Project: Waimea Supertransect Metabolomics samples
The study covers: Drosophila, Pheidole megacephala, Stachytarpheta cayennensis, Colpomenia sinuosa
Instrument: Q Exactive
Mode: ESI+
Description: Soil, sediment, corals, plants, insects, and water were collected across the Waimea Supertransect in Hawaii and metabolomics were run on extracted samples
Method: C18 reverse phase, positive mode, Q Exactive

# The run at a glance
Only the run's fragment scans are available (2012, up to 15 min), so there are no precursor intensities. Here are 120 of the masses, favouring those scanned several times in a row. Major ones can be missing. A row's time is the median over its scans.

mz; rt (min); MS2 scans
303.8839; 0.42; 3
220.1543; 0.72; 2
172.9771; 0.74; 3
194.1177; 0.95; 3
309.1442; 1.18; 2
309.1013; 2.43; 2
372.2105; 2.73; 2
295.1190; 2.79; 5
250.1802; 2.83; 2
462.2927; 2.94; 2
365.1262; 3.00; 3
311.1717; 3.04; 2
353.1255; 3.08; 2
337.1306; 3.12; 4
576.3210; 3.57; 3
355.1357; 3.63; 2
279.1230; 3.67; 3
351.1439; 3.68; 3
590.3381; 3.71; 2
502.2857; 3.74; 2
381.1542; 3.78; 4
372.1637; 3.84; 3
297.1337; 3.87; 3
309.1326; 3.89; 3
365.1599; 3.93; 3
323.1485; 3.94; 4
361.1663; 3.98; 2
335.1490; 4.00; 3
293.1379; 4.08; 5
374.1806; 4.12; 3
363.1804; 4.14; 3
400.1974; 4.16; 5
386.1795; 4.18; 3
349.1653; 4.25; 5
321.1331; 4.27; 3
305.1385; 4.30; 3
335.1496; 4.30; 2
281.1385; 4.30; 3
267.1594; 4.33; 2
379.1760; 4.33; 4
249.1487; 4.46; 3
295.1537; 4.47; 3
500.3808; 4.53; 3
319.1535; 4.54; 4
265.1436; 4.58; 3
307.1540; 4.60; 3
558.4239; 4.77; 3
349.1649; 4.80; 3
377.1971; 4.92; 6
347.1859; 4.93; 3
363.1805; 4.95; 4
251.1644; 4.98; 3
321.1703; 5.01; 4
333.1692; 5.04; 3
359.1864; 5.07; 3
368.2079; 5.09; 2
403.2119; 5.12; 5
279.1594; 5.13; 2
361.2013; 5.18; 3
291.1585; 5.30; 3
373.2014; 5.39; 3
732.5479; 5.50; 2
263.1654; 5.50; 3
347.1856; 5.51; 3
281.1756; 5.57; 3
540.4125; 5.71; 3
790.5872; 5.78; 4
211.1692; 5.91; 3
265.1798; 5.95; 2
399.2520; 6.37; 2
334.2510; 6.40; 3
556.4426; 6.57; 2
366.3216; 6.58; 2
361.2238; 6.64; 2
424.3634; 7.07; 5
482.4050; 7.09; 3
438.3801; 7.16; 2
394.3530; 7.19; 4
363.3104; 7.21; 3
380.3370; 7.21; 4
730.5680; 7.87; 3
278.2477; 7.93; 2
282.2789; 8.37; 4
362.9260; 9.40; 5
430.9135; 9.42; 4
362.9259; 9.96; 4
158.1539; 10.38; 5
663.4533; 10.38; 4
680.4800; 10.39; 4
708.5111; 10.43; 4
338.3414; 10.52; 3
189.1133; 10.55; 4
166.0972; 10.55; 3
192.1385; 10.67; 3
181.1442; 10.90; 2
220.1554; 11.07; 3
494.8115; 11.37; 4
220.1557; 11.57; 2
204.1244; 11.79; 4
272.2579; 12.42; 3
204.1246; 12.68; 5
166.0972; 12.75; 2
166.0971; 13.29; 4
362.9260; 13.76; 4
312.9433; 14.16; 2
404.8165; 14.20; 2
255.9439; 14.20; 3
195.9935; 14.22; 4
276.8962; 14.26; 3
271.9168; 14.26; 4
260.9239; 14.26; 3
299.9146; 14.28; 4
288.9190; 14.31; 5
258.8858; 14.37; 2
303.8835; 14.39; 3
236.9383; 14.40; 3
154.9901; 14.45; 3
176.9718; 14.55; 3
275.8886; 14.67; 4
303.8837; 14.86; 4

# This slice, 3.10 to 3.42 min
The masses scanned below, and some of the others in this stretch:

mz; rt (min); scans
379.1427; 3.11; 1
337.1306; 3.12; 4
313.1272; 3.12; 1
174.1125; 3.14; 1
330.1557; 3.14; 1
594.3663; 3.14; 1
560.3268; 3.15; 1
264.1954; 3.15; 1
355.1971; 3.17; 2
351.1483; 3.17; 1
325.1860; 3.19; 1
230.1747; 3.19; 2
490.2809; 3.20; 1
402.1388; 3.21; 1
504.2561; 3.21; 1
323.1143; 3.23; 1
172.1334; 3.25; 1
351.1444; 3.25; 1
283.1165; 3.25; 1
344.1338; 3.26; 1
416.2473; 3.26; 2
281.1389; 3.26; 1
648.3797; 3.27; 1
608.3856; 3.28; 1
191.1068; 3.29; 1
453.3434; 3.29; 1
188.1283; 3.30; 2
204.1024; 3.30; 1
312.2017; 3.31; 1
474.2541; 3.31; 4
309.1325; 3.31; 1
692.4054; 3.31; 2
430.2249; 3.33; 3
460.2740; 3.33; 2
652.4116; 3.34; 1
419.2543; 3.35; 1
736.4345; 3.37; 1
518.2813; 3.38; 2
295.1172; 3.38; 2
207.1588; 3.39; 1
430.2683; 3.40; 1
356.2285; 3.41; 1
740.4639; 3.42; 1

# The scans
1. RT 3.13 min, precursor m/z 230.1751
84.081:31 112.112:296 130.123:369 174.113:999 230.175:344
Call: [M+H]+ of C12H23NO3, probably Icaridin, CCC(C)OC(=O)N1CCCCC1CCO. (p = 0.81). Likely class: Piperidines.
Annotated peaks:
- 230.175: C12H24NO3+ precursor
- 174.113: C8H16NO3+ (loss of C4H8)
- 130.123: C7H16NO+
- 112.112: C7H14N+
Structure candidates for C12H23NO3 [M+H]+, most likely first:
- Icaridin, CCC(C)OC(=O)N1CCCCC1CCO, p=81%
- not listed, p=19%

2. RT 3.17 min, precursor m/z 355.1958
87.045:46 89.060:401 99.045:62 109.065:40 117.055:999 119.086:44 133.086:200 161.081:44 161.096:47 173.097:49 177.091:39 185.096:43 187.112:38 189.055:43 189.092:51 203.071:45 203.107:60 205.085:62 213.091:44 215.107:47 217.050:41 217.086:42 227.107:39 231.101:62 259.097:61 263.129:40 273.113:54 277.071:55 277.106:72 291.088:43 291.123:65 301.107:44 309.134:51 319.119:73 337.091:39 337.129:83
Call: Tentatively COC(=O)COCCOCCOCCOCCOCCOCCO or a related isomer (C15H30O9, [M+H]+). (p = 0.51). Likely class: Carboxylic acids and derivatives.
Annotated peaks:
- 189.092: C12H13O2+
- 189.055: C11H9O3+
- 185.096: C13H13O+
- 173.097: C12H13O+
- 161.096: C11H13O+
- 161.081: C7H13O4+
- 133.086: C6H13O3+
- 119.086: C9H11+
- 117.055: C5H9O3+
- 109.065: C7H9O+
- 99.045: C5H7O2+
- 89.060: C4H9O2+
- 87.045: C4H7O2+
Structure candidates for C15H30O9 [M+H]+, most likely first:
- COC(=O)COCCOCCOCCOCCOCCOCCO, p=27%
- not listed, p=73%

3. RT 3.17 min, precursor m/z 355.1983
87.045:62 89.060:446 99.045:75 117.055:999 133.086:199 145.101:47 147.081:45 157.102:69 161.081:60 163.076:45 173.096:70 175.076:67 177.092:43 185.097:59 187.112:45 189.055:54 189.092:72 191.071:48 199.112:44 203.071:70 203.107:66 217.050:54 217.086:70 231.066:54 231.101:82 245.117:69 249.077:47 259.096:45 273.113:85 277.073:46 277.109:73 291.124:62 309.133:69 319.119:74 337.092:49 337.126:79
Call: Tentatively COC(=O)COCCOCCOCCOCCOCCOCCO or a related isomer (C15H30O9, [M+H]+). (p = 0.51). Likely class: Carboxylic acids and derivatives.
Annotated peaks:
- 191.071: C11H11O3+
- 189.092: C12H13O2+
- 189.055: C11H9O3+
- 187.112: C13H15O+
- 185.097: C13H13O+
- 177.092: C11H13O2+
- 175.076: C11H11O2+
- 173.096: C12H13O+
- 163.076: C10H11O2+
- 161.081: C7H13O4+
- 157.102: C12H13+
- 147.081: C10H11O+
- 145.101: C11H13+
- 133.086: C6H13O3+
- 117.055: C5H9O3+
- 99.045: C5H7O2+
- 89.060: C4H9O2+
- 87.045: C4H7O2+
Structure candidates for C15H30O9 [M+H]+, most likely first:
- COC(=O)COCCOCCOCCOCCOCCOCCO, p=27%
- not listed, p=73%

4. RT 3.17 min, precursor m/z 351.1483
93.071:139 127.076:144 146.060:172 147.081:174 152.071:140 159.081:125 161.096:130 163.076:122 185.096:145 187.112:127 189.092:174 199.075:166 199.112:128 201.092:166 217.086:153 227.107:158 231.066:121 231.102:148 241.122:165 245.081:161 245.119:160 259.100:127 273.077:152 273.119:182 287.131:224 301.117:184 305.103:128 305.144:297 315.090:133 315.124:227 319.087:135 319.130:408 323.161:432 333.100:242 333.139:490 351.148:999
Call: Neutral losses: H2O to 333.139, CH2O2 to 305.144. Fragments with one fitting formula: 127.076 C7H11O2+, 93.071 C7H9+.

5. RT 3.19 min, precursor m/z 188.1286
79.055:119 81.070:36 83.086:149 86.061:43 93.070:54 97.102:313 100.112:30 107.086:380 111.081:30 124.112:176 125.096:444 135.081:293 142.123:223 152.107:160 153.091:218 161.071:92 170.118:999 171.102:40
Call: Tentatively 9-amino-9-oxononanoic acid, NC(=O)CCCCCCCC(=O)O (C9H17NO3, [M+H]+). (p = 0.53). Likely class: Fatty Acyls.
Annotated peaks:
- 171.102: C9H15O3+ (loss of NH3)
- 170.118: C9H16NO2+ (loss of H2O)
- 153.091: C9H13O2+ (loss of H2O + NH3)
- 152.107: C9H14NO+ (loss of 2 H2O)
- 142.123: C8H16NO+ (loss of CH2O2)
- 135.081: C9H11O+ (loss of 2 H2O + NH3)
- 125.096: C8H13O+ (loss of CH5NO2)
- 124.112: C8H14N+ (loss of CH2O2 + H2O)
- 107.086: C8H11+
- 97.102: C7H13+ (loss of C2H5NO3)
- 93.070: C7H9+
- 86.061: C4H8NO+
- 83.086: C6H11+
- 79.055: C6H7+
Structure candidates for C9H17NO3 [M+H]+, most likely first:
- 9-amino-9-oxononanoic acid, NC(=O)CCCCCCCC(=O)O, p=53%
- 8-amino-7-oxononanoic acid, CC(N)C(=O)CCCCCC(=O)O, p=7%
- 8-amino-2-methyl-8-oxooctanoic acid, CC(CCCCCC(N)=O)C(=O)O, p=5%
- not listed, p=35%

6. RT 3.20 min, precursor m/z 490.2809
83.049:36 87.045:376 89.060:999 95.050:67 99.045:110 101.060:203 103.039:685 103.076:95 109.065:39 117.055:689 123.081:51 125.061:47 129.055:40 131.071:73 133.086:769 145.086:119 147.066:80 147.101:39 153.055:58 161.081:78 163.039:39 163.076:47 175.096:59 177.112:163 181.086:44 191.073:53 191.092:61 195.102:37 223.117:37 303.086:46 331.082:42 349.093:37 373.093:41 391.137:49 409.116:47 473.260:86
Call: Tentative formulas, best first: C27H40NO7+ 0.70. Under C27H40NO7+: peaks explained: 303.086 C16H15O6+, 191.092 C8H15O5+, 181.086 C10H13O3+, 175.096 C8H15O4+, 163.076 C10H11O2+, 161.081 C7H13O4+, 153.055 C8H9O3+, 147.066 C6H11O4+, 145.086 C7H13O3+, 131.071 C6H11O3+, 125.061 C7H9O2+, 123.081 C8H11O+, 117.055 C5H9O3+, 103.076 C5H11O2+, 103.039 C4H7O3+, 101.060 C5H9O2+, 99.045 C5H7O2+, 95.050 C6H7O+, 87.045 C4H7O2+.

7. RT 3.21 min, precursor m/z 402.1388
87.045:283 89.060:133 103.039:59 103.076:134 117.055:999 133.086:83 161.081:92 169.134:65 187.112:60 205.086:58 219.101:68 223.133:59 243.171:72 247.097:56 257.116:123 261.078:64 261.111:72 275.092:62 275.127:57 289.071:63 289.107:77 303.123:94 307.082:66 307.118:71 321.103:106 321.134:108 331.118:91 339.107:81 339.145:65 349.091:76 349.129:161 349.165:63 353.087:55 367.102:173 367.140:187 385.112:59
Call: Likely formula C17H20O10 ([M+NH4]+, ion C17H24NO10+). This scan alone may not settle the call. (p = 0.83).
Annotated peaks:
- 385.112: C17H21O10+ (loss of NH3)
- 367.102: C17H19O9+ (loss of H2O + NH3)
- 353.087: C16H17O9+
- 349.091: C17H17O8+ (loss of 2 H2O + NH3)
- 339.107: C16H19O8+ (loss of CH5NO2)
- 307.118: C16H19O6+ (loss of CH5NO4)
- 307.082: C15H15O7+
- 289.107: C16H17O5+
- 289.071: C15H13O6+
- 275.127: C16H19O4+
- 275.092: C15H15O5+
- 247.097: C14H15O4+
- 223.133: C13H19O3+
- 219.101: C13H15O3+
- 205.086: C12H13O3+
- 187.112: C13H15O+
- 161.081: C7H13O4+
- 133.086: C6H13O3+
- 117.055: C5H9O3+
- 103.076: C5H11O2+
- 103.039: C4H7O3+
- 89.060: C4H9O2+
- 87.045: C4H7O2+

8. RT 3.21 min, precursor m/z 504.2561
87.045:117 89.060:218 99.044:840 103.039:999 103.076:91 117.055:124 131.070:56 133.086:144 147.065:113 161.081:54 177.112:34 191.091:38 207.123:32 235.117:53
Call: Tentative formulas, best first: C22H38N3O10+ 0.40. Fragments with one fitting formula: 117.055 C5H9O3+, 103.076 C5H11O2+, 103.039 C4H7O3+, 99.044 C5H7O2+, 89.060 C4H9O2+, 87.045 C4H7O2+. Commonly read as 89.060 (polyethylene glycol unit), though other structures fit.

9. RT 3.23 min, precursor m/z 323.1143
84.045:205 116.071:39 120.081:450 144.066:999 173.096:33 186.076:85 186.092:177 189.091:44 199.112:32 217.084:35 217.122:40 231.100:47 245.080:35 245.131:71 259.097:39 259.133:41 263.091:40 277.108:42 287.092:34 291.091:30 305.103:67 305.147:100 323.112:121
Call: Tentative formulas, best first: C17H15N4O3+ 0.44. Fragments with one fitting formula: 144.066 C6H10NO3+, 120.081 C8H10N+, 84.045 C4H6NO+. Commonly read as 120.081 (phenylalanine immonium), 84.045 (glutamate or glutamine fragment), though other structures fit.

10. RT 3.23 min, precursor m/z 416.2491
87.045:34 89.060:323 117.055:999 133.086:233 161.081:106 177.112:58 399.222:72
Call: Tentatively COC(=O)COCCOCCOCCOCCOCCOCCOCCO or a related isomer (C17H34O10, [M+NH4]+). (p = 0.52). Likely class: Carboxylic acids and derivatives.
Annotated peaks:
- 399.222: C17H35O10+ (loss of NH3)
- 177.112: C8H17O4+
- 161.081: C7H13O4+
- 133.086: C6H13O3+
- 117.055: C5H9O3+
- 89.060: C4H9O2+
Structure candidates for C17H34O10 [M+NH4]+, most likely first:
- COC(=O)COCCOCCOCCOCCOCCOCCOCCO, p=38%
- not listed, p=62%

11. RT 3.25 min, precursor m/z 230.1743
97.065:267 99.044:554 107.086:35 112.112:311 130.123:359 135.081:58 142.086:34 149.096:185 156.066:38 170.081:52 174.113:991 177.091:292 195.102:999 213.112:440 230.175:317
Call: The ion is C12H24NO3+. (p = 1.00).
Annotated peaks:
- 230.175: C12H24NO3+ precursor
- 174.113: C8H16NO3+ (loss of C4H8)
- 149.096: C10H13O+
- 135.081: C9H11O+
- 130.123: C7H16NO+
- 112.112: C7H14N+
- 99.044: C5H7O2+
- 97.065: C6H9O+

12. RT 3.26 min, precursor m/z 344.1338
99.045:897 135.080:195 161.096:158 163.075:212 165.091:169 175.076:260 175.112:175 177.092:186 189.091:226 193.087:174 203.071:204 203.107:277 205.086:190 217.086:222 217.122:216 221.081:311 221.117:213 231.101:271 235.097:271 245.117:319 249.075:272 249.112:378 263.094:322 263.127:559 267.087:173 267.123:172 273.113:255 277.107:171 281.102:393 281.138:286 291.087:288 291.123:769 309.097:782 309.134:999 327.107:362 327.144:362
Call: Likely metal adduct ion. (p = 0.56)

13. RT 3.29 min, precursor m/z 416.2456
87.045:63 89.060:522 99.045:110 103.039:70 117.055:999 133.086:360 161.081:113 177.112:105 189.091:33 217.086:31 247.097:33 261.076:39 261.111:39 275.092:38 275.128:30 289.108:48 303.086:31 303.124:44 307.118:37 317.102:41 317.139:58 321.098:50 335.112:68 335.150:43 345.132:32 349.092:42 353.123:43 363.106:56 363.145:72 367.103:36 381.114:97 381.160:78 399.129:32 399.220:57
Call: Tentative formulas, best first: C21H38NO5S+ 0.26. Fragments with one fitting formula: 117.055 C5H9O3+, 103.039 C4H7O3+, 99.045 C5H7O2+, 89.060 C4H9O2+, 87.045 C4H7O2+. Commonly read as 89.060 (polyethylene glycol unit), though other structures fit.

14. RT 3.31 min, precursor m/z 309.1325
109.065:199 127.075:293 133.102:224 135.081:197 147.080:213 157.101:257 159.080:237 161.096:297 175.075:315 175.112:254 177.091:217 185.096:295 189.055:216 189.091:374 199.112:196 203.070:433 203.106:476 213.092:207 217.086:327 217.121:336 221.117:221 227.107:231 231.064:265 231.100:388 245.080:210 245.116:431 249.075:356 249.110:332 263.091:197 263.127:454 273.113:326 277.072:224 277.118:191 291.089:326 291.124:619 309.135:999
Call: Likely formula C16H20O6 ([M+H]+, ion C16H21O6+). (p = 0.79).
Annotated peaks:
- 309.135: C16H21O6+ precursor
- 291.124: C16H19O5+ (loss of H2O)
- 273.113: C16H17O4+ (loss of 2 H2O)
- 263.091: C14H15O5+ (loss of C2H6O)
- 249.075: C13H13O5+ (loss of C3H8O)
- 227.107: C15H15O2+
- 221.117: C13H17O3+ (loss of C3H4O3)
- 217.086: C13H13O3+ (loss of C3H8O3)
- 213.092: C14H13O2+
- 203.106: C13H15O2+
- 203.070: C12H11O3+
- 199.112: C14H15O+
- 189.091: C12H13O2+
- 189.055: C11H9O3+
- 185.096: C13H13O+
- 177.091: C11H13O2+
- 175.112: C12H15O+
- 175.075: C11H11O2+
- 161.096: C11H13O+
- 159.080: C11H11O+
- 157.101: C12H13+
- 147.080: C10H11O+
- 135.081: C9H11O+
- 133.102: C10H13+
- 127.075: C7H11O2+
- 109.065: C7H9O+

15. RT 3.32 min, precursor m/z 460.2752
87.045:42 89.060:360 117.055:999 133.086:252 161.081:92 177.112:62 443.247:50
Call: [M+NH4]+ of C19H38O11, probably COC(=O)COCCOCCOCCOCCOCCOCCOCCOCCO. (p = 0.74). Likely class: Carboxylic acids and derivatives.
Annotated peaks:
- 177.112: C8H17O4+
- 161.081: C7H13O4+
- 133.086: C6H13O3+
- 117.055: C5H9O3+
- 89.060: C4H9O2+
- 87.045: C4H7O2+
Structure candidates for C19H38O11 [M+NH4]+, most likely first:
- COC(=O)COCCOCCOCCOCCOCCOCCOCCOCCO, p=74%
- O=C(O)CCOCCOCCOCCOCCOCCOCCOCCOCCO, p=5%
- not listed, p=21%

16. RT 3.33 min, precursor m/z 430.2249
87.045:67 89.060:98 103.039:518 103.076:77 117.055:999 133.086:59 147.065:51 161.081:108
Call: Tentatively COC(=O)COCCOCCOCCOCCOCCOCCOCC(=O)O or a related isomer (C17H32O11, [M+NH4]+). (p = 0.51).
Annotated peaks:
- 161.081: C7H13O4+
- 147.065: C6H11O4+
- 133.086: C6H13O3+
- 117.055: C5H9O3+
- 103.076: C5H11O2+
- 103.039: C4H7O3+
- 89.060: C4H9O2+
- 87.045: C4H7O2+
Structure candidates for C17H32O11 [M+NH4]+, most likely first:
- COC(=O)COCCOCCOCCOCCOCCOCCOCC(=O)O, p=44%
- not listed, p=56%

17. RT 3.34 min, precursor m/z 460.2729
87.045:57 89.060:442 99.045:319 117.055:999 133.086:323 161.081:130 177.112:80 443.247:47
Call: Tentatively COC(=O)COCCOCCOCCOCCOCCOCCOCCOCCO (C19H38O11, [M+NH4]+). (p = 0.56).
Annotated peaks:
- 177.112: C8H17O4+
- 161.081: C7H13O4+
- 133.086: C6H13O3+
- 117.055: C5H9O3+
- 99.045: C5H7O2+
- 89.060: C4H9O2+
- 87.045: C4H7O2+
Structure candidates for C19H38O11 [M+NH4]+, most likely first:
- COC(=O)COCCOCCOCCOCCOCCOCCOCCOCCO, p=56%
- O=C(O)CCOCCOCCOCCOCCOCCOCCOCCOCCO, p=15%
- not listed, p=29%

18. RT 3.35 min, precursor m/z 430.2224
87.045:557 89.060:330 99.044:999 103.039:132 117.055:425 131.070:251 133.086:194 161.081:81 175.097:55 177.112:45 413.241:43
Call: Tentative formulas, best first: C24H32NO6+ 0.83. Under C24H32NO6+: assigned product ions: 175.097 C8H15O4+, 161.081 C7H13O4+, 131.070 C6H11O3+, 117.055 C5H9O3+, 103.039 C4H7O3+, 99.044 C5H7O2+, 87.045 C4H7O2+.

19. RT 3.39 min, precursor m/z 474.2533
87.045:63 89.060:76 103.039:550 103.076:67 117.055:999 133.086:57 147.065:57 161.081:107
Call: [M+NH4]+ of C19H36O12, probably COC(=O)COCCOCCOCCOCCOCCOCCOCCOCC(=O)O. (p = 0.72). Likely class: Carboxylic acids and derivatives.
Annotated peaks:
- 161.081: C7H13O4+
- 147.065: C6H11O4+
- 133.086: C6H13O3+
- 117.055: C5H9O3+
- 103.076: C5H11O2+
- 103.039: C4H7O3+
- 89.060: C4H9O2+
- 87.045: C4H7O2+
Structure candidates for C19H36O12 [M+NH4]+, most likely first:
- COC(=O)COCCOCCOCCOCCOCCOCCOCCOCC(=O)O, p=72%
- not listed, p=28%

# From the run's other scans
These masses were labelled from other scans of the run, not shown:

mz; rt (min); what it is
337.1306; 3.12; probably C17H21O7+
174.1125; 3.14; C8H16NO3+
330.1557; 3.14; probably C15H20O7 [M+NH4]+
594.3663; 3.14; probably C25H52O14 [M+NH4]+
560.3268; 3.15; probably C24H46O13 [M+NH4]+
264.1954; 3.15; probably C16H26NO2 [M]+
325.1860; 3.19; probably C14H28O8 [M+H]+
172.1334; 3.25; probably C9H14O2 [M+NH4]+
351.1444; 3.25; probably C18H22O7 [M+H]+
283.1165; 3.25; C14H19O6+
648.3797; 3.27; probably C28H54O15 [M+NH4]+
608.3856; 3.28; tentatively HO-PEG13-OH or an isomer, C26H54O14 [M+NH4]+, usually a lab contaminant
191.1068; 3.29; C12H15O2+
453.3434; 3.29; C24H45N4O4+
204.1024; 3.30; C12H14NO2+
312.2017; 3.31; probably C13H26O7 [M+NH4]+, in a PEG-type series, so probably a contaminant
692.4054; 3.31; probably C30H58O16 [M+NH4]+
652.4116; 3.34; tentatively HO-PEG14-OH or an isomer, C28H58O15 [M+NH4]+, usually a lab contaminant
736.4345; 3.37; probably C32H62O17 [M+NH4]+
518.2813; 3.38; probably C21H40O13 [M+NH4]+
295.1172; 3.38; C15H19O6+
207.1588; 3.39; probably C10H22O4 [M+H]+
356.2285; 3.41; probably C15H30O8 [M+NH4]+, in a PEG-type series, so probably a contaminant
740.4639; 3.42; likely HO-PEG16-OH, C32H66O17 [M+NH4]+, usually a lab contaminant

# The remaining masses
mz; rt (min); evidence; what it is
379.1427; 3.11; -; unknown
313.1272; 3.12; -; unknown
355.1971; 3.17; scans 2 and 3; tentatively COC(=O)COCCOCCOCCOCCOCCOCCO or an isomer, C15H30O9 [M+H]+, usually a lab contaminant
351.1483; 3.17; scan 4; unknown
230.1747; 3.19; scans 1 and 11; likely Icaridin, C12H23NO3 [M+H]+
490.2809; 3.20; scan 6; unknown
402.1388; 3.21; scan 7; probably C17H20O10 [M+NH4]+
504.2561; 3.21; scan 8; unknown
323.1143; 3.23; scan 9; unknown
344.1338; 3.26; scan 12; probably a metal adduct ion
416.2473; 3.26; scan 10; tentatively COC(=O)COCCOCCOCCOCCOCCOCCOCCO or an isomer, C17H34O10 [M+NH4]+, usually a lab contaminant
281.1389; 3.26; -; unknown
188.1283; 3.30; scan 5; tentatively 9-amino-9-oxononanoic acid, C9H17NO3 [M+H]+
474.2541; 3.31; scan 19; likely COC(=O)COCCOCCOCCOCCOCCOCCOCCOCC(=O)O, C19H36O12 [M+NH4]+, usually a lab contaminant
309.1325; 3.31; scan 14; probably C16H20O6 [M+H]+
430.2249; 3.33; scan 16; tentatively COC(=O)COCCOCCOCCOCCOCCOCCOCC(=O)O or an isomer, C17H32O11 [M+NH4]+, usually a lab contaminant
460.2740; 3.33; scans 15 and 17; likely COC(=O)COCCOCCOCCOCCOCCOCCOCCOCCO, C19H38O11 [M+NH4]+, usually a lab contaminant
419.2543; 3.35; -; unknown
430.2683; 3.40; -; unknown